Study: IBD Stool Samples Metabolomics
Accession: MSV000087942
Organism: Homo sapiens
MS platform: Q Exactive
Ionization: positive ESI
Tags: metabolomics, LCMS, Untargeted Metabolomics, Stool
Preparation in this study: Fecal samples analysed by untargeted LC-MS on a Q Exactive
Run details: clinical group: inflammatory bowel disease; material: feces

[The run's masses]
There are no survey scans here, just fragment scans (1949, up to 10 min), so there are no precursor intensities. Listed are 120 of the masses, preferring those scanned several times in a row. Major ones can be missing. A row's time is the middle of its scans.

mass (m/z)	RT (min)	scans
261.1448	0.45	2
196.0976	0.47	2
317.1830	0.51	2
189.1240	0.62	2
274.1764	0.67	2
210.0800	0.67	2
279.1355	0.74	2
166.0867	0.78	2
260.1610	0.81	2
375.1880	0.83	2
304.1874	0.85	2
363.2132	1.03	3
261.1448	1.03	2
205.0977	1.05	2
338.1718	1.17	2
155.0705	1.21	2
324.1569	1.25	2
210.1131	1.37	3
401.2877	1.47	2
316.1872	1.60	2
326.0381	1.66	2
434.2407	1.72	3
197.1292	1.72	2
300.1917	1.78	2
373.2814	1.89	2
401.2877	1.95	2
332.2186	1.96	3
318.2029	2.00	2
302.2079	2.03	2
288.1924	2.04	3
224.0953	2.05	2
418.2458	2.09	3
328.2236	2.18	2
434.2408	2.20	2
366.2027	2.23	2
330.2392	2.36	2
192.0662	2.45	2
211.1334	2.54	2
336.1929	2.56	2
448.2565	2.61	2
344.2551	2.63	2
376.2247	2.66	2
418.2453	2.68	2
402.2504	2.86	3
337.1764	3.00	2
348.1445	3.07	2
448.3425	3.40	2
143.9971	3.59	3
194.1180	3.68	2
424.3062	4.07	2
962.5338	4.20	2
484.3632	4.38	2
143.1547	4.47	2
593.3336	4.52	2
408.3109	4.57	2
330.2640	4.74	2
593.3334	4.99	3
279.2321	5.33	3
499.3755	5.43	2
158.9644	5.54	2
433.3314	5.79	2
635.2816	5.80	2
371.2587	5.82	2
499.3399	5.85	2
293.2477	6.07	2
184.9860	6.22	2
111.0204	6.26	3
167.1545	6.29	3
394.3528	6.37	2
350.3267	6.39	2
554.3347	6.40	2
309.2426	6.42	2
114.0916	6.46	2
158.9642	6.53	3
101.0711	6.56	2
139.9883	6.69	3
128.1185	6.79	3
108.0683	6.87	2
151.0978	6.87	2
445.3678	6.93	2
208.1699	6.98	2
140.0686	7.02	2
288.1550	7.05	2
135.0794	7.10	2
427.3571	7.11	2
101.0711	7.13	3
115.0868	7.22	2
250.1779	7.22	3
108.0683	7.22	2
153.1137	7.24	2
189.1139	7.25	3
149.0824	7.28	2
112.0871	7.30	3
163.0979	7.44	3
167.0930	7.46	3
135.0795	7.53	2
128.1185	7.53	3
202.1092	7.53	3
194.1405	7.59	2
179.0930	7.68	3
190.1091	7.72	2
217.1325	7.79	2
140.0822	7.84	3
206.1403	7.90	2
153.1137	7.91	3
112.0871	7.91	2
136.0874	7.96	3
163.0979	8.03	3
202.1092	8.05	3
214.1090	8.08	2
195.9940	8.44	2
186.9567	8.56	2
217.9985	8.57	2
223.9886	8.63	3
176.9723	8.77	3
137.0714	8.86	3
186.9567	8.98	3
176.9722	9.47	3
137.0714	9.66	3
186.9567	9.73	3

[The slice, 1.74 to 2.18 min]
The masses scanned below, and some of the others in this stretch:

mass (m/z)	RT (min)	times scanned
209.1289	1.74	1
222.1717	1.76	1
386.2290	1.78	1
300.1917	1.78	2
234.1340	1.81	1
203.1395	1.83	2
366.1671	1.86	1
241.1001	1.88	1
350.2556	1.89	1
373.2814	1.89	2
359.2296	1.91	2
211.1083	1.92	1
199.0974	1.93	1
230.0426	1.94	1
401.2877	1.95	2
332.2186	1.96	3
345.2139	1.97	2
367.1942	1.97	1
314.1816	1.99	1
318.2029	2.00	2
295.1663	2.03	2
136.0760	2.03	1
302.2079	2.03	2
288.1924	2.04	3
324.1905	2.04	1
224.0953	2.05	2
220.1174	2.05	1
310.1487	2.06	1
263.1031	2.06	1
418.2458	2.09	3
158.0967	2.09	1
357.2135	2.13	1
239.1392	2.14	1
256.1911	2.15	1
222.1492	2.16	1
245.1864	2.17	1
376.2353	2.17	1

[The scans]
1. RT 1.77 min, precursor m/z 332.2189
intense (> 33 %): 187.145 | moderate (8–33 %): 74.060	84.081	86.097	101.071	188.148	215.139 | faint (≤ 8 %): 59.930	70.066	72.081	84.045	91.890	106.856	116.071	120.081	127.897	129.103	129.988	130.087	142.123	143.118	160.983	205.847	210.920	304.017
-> C15H30N3O5+; most likely C15H29N3O5 as [M+H]+. No structure assigned.
Candidates for C15H29N3O5 [M+H]+, with the chance of each: Thr-Leu-Val, CC(C)CC(NC(=O)C(N)C(C)O)C(=O)NC(C(=O)O)C(C)C: 16%; Thr-Ile-Val, CCC(C)C(NC(=O)C(N)C(C)O)C(=O)NC(C(=O)O)C(C)C: 11%; other: 73%
Peak formulas, by exact mass: 215.139 = C10H19N2O3+; 187.145 = C9H19N2O2+; 143.118 = C7H15N2O+; 129.103 = C6H13N2O+; 120.081 = C8H10N+; 101.071 = C4H9N2O+; 86.097 = C5H12N+; 84.081 = C5H10N+; 74.060 = C3H8NO+; 72.081 = C4H10N+; 70.066 = C4H8N+

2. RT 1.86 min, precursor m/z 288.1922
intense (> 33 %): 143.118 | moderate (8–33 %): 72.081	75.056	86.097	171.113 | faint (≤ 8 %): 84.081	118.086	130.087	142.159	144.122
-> C13H26N3O4+; most likely C13H25N3O4 as [M+H]+. No structure assigned.
Candidates for C13H25N3O4 [M+H]+, with the chance of each: Gly-Ile-Val, CCC(C)C(NC(=O)CN)C(=O)NC(C(=O)O)C(C)C: 21%; Gly-Leu-Val, CC(C)CC(NC(=O)CN)C(=O)NC(C(=O)O)C(C)C: 10%; other: 69%
Peak formulas, by exact mass: 171.113 = C8H15N2O2+; 143.118 = C7H15N2O+; 130.087 = C6H12NO2+; 118.086 = C5H12NO2+; 86.097 = C5H12N+; 75.056 = C2H7N2O+; 72.081 = C4H10N+

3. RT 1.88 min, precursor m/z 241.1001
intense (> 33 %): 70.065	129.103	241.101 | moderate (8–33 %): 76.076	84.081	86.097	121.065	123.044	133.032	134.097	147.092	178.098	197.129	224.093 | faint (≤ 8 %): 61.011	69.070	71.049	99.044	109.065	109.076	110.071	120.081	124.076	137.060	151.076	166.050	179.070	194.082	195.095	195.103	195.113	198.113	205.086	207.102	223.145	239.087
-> Losses from the precursor: CH2O2 to 195.095. Tentative formulas, best first: C11H17N2O2S+, score 0.53. If right, neutral C11H16N2O2S, [M+H]+. Assuming C11H17N2O2S+: assigned ions: 197.129 C10H17N2O2+, 195.113 C10H15N2O2+, 195.095 C10H15N2S+, 151.076 C9H11O2+, 147.092 C9H11N2+, 137.060 C8H9O2+, 134.097 C9H12N+, 133.032 C5H9O2S+, 129.103 C6H13N2O+, 124.076 C7H10NO+, 123.044 C7H7O2+, 121.065 C8H9O+, 120.081 C8H10N+, 109.076 C6H9N2+, 109.065 C7H9O+, 99.044 C5H7O2+, 86.097 C5H12N+, 84.081 C5H10N+, 76.076 C3H10NO+, 71.049 C4H7O+, 70.065 C4H8N+, 69.070 C5H9+, 61.011 C2H5S+. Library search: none.

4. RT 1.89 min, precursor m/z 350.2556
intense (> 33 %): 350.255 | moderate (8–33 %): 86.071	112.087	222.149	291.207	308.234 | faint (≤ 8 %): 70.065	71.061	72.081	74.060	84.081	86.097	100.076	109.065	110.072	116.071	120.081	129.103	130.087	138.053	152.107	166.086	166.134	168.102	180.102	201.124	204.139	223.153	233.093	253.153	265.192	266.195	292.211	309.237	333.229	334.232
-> C18H32N5O2+; most likely C18H31N5O2 as [M+H]+. No structure assigned.
Candidates for C18H31N5O2 [M+H]+, with the chance of each: N=C(N)N1CCN(CCCCN2C(=O)CC3(CCCC3)CC2=O)CC1 (in silico): 19%; other: 81%
Peak formulas, by exact mass: 350.255 = C18H32N5O2+ (precursor); 333.229 = C18H29N4O2+ (NH3 lost); 308.234 = C17H30N3O2+ (CH2N2 lost); 291.207 = C17H27N2O2+ (CH5N3 lost); 265.192 = C15H25N2O2+ (C3H7N3 lost); 253.153 = C11H19N5O2+•; 222.149 = C13H20NO2+; 204.139 = C13H18NO+; 180.102 = C10H14NO2+; 168.102 = C9H14NO2+; 166.134 = C9H16N3+; 166.086 = C9H12NO2+; 152.107 = C9H14NO+; 138.053 = C5H6N4O+•; 130.087 = C6H12NO2+; 129.103 = C6H13N2O+; 120.081 = C8H10N+; 116.071 = C5H10NO2+; 112.087 = C5H10N3+; 110.072 = C5H8N3+; 86.097 = C5H12N+; 86.071 = C3H8N3+; 84.081 = C5H10N+; 72.081 = C4H10N+; 70.065 = C4H8N+

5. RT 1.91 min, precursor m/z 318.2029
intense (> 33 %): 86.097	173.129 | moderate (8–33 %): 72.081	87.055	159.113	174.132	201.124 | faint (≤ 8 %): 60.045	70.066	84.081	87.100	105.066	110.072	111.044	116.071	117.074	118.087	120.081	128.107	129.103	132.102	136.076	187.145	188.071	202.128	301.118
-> C14H28N3O5+; most likely C14H27N3O5 as [M+H]+. No structure assigned. Class: Carboxylic acids and derivatives.
Candidates for C14H27N3O5 [M+H]+, with the chance of each: Ser-Ile-Val, CCC(C)C(NC(=O)C(N)CO)C(=O)NC(C(=O)O)C(C)C: 35%; Ser-Leu-Val, CC(C)CC(NC(=O)C(N)CO)C(=O)NC(C(=O)O)C(C)C: 11%; other: 54%
Peak formulas, by exact mass: 201.124 = C9H17N2O3+; 173.129 = C8H17N2O2+; 159.113 = C7H15N2O2+; 136.076 = C8H10NO+; 128.107 = C7H14NO+; 111.044 = C6H7O2+; 87.055 = C3H7N2O+; 86.097 = C5H12N+; 84.081 = C5H10N+; 72.081 = C4H10N+; 70.066 = C4H8N+; 60.045 = C2H6NO+

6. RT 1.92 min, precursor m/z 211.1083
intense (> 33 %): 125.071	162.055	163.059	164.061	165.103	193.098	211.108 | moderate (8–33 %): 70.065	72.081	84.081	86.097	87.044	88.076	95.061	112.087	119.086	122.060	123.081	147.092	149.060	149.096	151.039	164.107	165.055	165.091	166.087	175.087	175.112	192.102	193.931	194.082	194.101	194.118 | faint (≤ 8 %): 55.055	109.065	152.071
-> Best ion formula, uncertain: C10H15N2O3+.
Peak formulas, by exact mass: 211.108 = C10H15N2O3+ (precursor); 194.082 = C10H12NO3+ (NH3 lost); 193.098 = C10H13N2O2+ (H2O lost); 175.087 = C10H11N2O+ (2 H2O lost); 166.087 = C9H12NO2+ (CH3NO lost); 165.103 = C9H13N2O+ (CH2O2 lost); 165.055 = C9H9O3+ (CH6N2 lost); 162.055 = C9H8NO2+; 152.071 = C8H10NO2+ (C2H5NO lost); 151.039 = C8H7O3+ (C2H8N2 lost); 149.060 = C9H9O2+ (CH6N2O lost); 147.092 = C9H11N2+ (CH2O2 + H2O lost); 125.071 = C6H9N2O+ (C4H6O2 lost); 123.081 = C8H11O+ (C2H4N2O2 lost); 122.060 = C7H8NO+ (C3H7NO2 lost); 119.086 = C9H11+ (CH4N2O3 lost); 109.065 = C7H9O+; 95.061 = C5H7N2+; 88.076 = C4H10NO+; 87.044 = C4H7O2+; 86.097 = C5H12N+; 84.081 = C5H10N+; 72.081 = C4H10N+; 70.065 = C4H8N+; 55.055 = C4H7+

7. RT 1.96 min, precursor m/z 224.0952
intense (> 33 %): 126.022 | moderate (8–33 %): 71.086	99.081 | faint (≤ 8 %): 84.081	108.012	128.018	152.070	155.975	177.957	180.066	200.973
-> C8H18NO4S+; most likely C8H17NO4S as [M+H]+. No structure assigned. Class: Fatty Acyls.
Peak formulas, by exact mass: 126.022 = C2H8NO3S+ (C6H10O lost); 99.081 = C6H11O+; 71.086 = C5H11+

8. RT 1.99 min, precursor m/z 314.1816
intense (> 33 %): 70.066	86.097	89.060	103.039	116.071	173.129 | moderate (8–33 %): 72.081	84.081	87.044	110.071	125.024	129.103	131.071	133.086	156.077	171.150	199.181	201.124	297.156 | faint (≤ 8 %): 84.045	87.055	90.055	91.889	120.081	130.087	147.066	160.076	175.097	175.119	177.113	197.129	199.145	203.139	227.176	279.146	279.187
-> Best ion formula, uncertain: C12H28NO8+.
Peak formulas, by exact mass: 297.156 = C12H25O8+ (NH3 lost); 160.076 = C10H10NO+; 147.066 = C6H11O4+; 133.086 = C6H13O3+; 131.071 = C6H11O3+; 125.024 = C6H5O3+; 103.039 = C4H7O3+; 89.060 = C4H9O2+; 87.044 = C4H7O2+

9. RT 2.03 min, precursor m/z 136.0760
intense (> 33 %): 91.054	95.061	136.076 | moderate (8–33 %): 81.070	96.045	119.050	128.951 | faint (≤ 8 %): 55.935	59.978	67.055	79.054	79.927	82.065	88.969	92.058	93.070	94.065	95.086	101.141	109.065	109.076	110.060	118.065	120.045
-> Composition C8H10NO+; not identified further.
Peak formulas, by exact mass: 136.076 = C8H10NO+ (precursor); 120.045 = C7H6NO+ (CH4 lost); 119.050 = C8H7O+ (NH3 lost); 110.060 = C6H8NO+ (C2H2 lost); 109.065 = C7H9O+ (HCN lost); 96.045 = C5H6NO+ (C3H4 lost); 93.070 = C7H9+ (HNCO lost); 91.054 = C7H7+ (CH3NO lost); 81.070 = C6H9+ (C2HNO lost); 67.055 = C5H7+ (C3H3NO lost)

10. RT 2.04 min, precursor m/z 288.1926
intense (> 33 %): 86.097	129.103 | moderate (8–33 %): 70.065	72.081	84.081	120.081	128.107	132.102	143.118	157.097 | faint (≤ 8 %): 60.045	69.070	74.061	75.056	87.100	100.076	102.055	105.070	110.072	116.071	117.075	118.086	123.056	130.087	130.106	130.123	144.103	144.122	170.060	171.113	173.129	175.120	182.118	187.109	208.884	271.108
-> C13H26N3O4+; most likely C13H25N3O4 as [M+H]+. No structure assigned.
Candidates for C13H25N3O4 [M+H]+, with the chance of each: Gly-Ile-Val, CCC(C)C(NC(=O)CN)C(=O)NC(C(=O)O)C(C)C: 7%; Gly-Val-Ile, CCC(C)C(NC(=O)C(NC(=O)CN)C(C)C)C(=O)O: 6%; other: 87%
Peak formulas, by exact mass: 173.129 = C8H17N2O2+; 157.097 = C7H13N2O2+; 143.118 = C7H15N2O+; 132.102 = C6H14NO2+; 130.123 = C7H16NO+; 130.087 = C6H12NO2+; 129.103 = C6H13N2O+; 128.107 = C7H14NO+; 120.081 = C8H10N+; 116.071 = C5H10NO2+; 86.097 = C5H12N+; 84.081 = C5H10N+; 72.081 = C4H10N+; 70.065 = C4H8N+

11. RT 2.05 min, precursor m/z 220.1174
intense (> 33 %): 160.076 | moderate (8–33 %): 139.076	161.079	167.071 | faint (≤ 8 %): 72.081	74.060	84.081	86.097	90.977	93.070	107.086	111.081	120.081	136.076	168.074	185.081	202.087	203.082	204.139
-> Best ion formula, uncertain: C9H18NO5+. This spectrum alone may not be enough to confirm it. Much of the strong signal is not assigned to this ion.

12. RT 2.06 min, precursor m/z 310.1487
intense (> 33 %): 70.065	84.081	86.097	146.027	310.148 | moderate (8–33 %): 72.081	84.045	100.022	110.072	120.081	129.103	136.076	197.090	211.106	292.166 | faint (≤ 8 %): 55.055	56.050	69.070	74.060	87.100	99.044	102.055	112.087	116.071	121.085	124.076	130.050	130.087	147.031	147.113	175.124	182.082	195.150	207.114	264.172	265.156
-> Low-mass fragments fit 147.113 C6H15N2O2+, 136.076 C8H10NO+, 130.087 C6H12NO2+, 130.050 C5H8NO3+, 129.103 C6H13N2O+, 124.076 C7H10NO+, 120.081 C8H10N+, 116.071 C5H10NO2+, 112.087 C5H10N3+, 110.072 C5H8N3+, 102.055 C4H8NO2+, 99.044 C5H7O2+, 86.097 C5H12N+, 84.081 C5H10N+, 84.045 C4H6NO+, 74.060 C3H8NO+, 72.081 C4H10N+, 70.065 C4H8N+, 69.070 C5H9+, 56.050 C3H6N+, 55.055 C4H7+. No formula scored well. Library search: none.

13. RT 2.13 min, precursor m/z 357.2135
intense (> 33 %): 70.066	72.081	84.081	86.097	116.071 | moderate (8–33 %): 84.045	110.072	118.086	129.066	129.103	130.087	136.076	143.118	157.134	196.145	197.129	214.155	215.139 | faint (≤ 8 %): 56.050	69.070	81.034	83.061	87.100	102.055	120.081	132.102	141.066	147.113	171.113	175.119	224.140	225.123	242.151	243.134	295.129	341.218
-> C16H29N4O5+; most likely C16H28N4O5 as [M+H]+. No structure assigned.
Candidates for C16H28N4O5 [M+H]+, with the chance of each: Gln-Ile-Pro, CCC(C)C(NC(=O)C(N)CCC(N)=O)C(=O)N1CCCC1C(=O)O: 7%; Gln-Leu-Pro, CC(C)CC(NC(=O)C(N)CCC(N)=O)C(=O)N1CCCC1C(=O)O: 7%; other: 86%
Peak formulas, by exact mass: 243.134 = C11H19N2O4+; 242.151 = C11H20N3O3+; 225.123 = C11H17N2O3+; 224.140 = C11H18N3O2+; 215.139 = C10H19N2O3+; 214.155 = C10H20N3O2+; 197.129 = C10H17N2O2+; 196.145 = C10H18N3O+; 157.134 = C8H17N2O+; 147.113 = C6H15N2O2+; 143.118 = C7H15N2O+; 141.066 = C6H9N2O2+; 136.076 = C8H10NO+; 132.102 = C6H14NO2+; 130.087 = C6H12NO2+; 129.103 = C6H13N2O+; 129.066 = C5H9N2O2+; 120.081 = C8H10N+; 118.086 = C5H12NO2+; 116.071 = C5H10NO2+; 110.072 = C5H8N3+; 102.055 = C4H8NO2+; 86.097 = C5H12N+; 84.081 = C5H10N+; 84.045 = C4H6NO+; 83.061 = C4H7N2+; 81.034 = C5H5O+; 72.081 = C4H10N+; 70.066 = C4H8N+; 69.070 = C5H9+; 56.050 = C3H6N+

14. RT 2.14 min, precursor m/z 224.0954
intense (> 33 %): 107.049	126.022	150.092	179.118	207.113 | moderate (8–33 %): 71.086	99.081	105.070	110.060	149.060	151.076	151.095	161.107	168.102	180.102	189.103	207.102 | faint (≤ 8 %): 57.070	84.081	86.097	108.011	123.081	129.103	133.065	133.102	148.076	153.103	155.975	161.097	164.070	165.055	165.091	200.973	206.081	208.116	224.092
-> Composition C8H18NO4S+; not identified further. A better scan would help confirm this.

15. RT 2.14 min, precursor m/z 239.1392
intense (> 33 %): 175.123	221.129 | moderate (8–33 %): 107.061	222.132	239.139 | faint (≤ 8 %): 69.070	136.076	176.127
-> C12H19N2O3+; most likely C12H18N2O3 as [M+H]+. No structure assigned.
Peak formulas, by exact mass: 239.139 = C12H19N2O3+ (precursor); 221.129 = C12H17N2O2+ (H2O lost); 175.123 = C11H15N2+ (CH2O2 + H2O lost); 107.061 = C6H7N2+

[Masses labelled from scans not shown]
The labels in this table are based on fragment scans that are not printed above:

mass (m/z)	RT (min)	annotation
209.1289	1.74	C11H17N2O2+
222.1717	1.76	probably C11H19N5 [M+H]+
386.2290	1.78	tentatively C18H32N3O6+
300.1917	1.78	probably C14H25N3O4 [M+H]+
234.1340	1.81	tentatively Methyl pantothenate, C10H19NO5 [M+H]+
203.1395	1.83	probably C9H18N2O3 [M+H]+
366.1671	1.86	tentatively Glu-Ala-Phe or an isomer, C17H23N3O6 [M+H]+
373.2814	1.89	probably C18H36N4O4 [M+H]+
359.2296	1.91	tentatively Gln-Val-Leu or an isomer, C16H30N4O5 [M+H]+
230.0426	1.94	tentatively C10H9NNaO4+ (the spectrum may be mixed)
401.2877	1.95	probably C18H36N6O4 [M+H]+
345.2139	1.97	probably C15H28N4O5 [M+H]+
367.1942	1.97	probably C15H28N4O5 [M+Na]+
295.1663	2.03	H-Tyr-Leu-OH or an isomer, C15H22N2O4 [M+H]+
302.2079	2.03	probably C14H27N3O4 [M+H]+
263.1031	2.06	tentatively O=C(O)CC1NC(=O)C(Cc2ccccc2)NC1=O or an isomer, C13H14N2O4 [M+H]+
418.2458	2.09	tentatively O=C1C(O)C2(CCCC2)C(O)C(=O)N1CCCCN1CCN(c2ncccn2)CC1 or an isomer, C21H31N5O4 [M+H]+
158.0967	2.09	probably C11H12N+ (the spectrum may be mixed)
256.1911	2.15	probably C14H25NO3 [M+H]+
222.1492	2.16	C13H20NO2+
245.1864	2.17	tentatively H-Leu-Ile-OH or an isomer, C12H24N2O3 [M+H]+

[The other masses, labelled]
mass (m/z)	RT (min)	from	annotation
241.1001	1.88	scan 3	no label
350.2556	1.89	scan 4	probably C18H31N5O2 [M+H]+
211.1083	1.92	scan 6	tentatively C10H15N2O3+
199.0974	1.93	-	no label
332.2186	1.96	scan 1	probably C15H29N3O5 [M+H]+
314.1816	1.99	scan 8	tentatively C12H28NO8+
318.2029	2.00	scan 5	probably C14H27N3O5 [M+H]+
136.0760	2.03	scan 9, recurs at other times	C8H10NO+ (perhaps background, or a peak's tail)
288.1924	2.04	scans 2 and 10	probably C13H25N3O4 [M+H]+
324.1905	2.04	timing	probably [M+Na]+ of the molecule that gives 302.2079 (C14H27N3O4)
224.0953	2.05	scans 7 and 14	probably C8H17NO4S [M+H]+
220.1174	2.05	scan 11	tentatively C9H18NO5+ (the spectrum may be mixed)
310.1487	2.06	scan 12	no label
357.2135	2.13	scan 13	probably C16H28N4O5 [M+H]+
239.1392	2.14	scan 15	probably C12H18N2O3 [M+H]+
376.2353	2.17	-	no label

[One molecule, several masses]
- At 2.03 min, 2 masses probably come from one molecule, C14H27N3O4: 302.2079 [M+H]+ and 324.1905 [M+Na]+.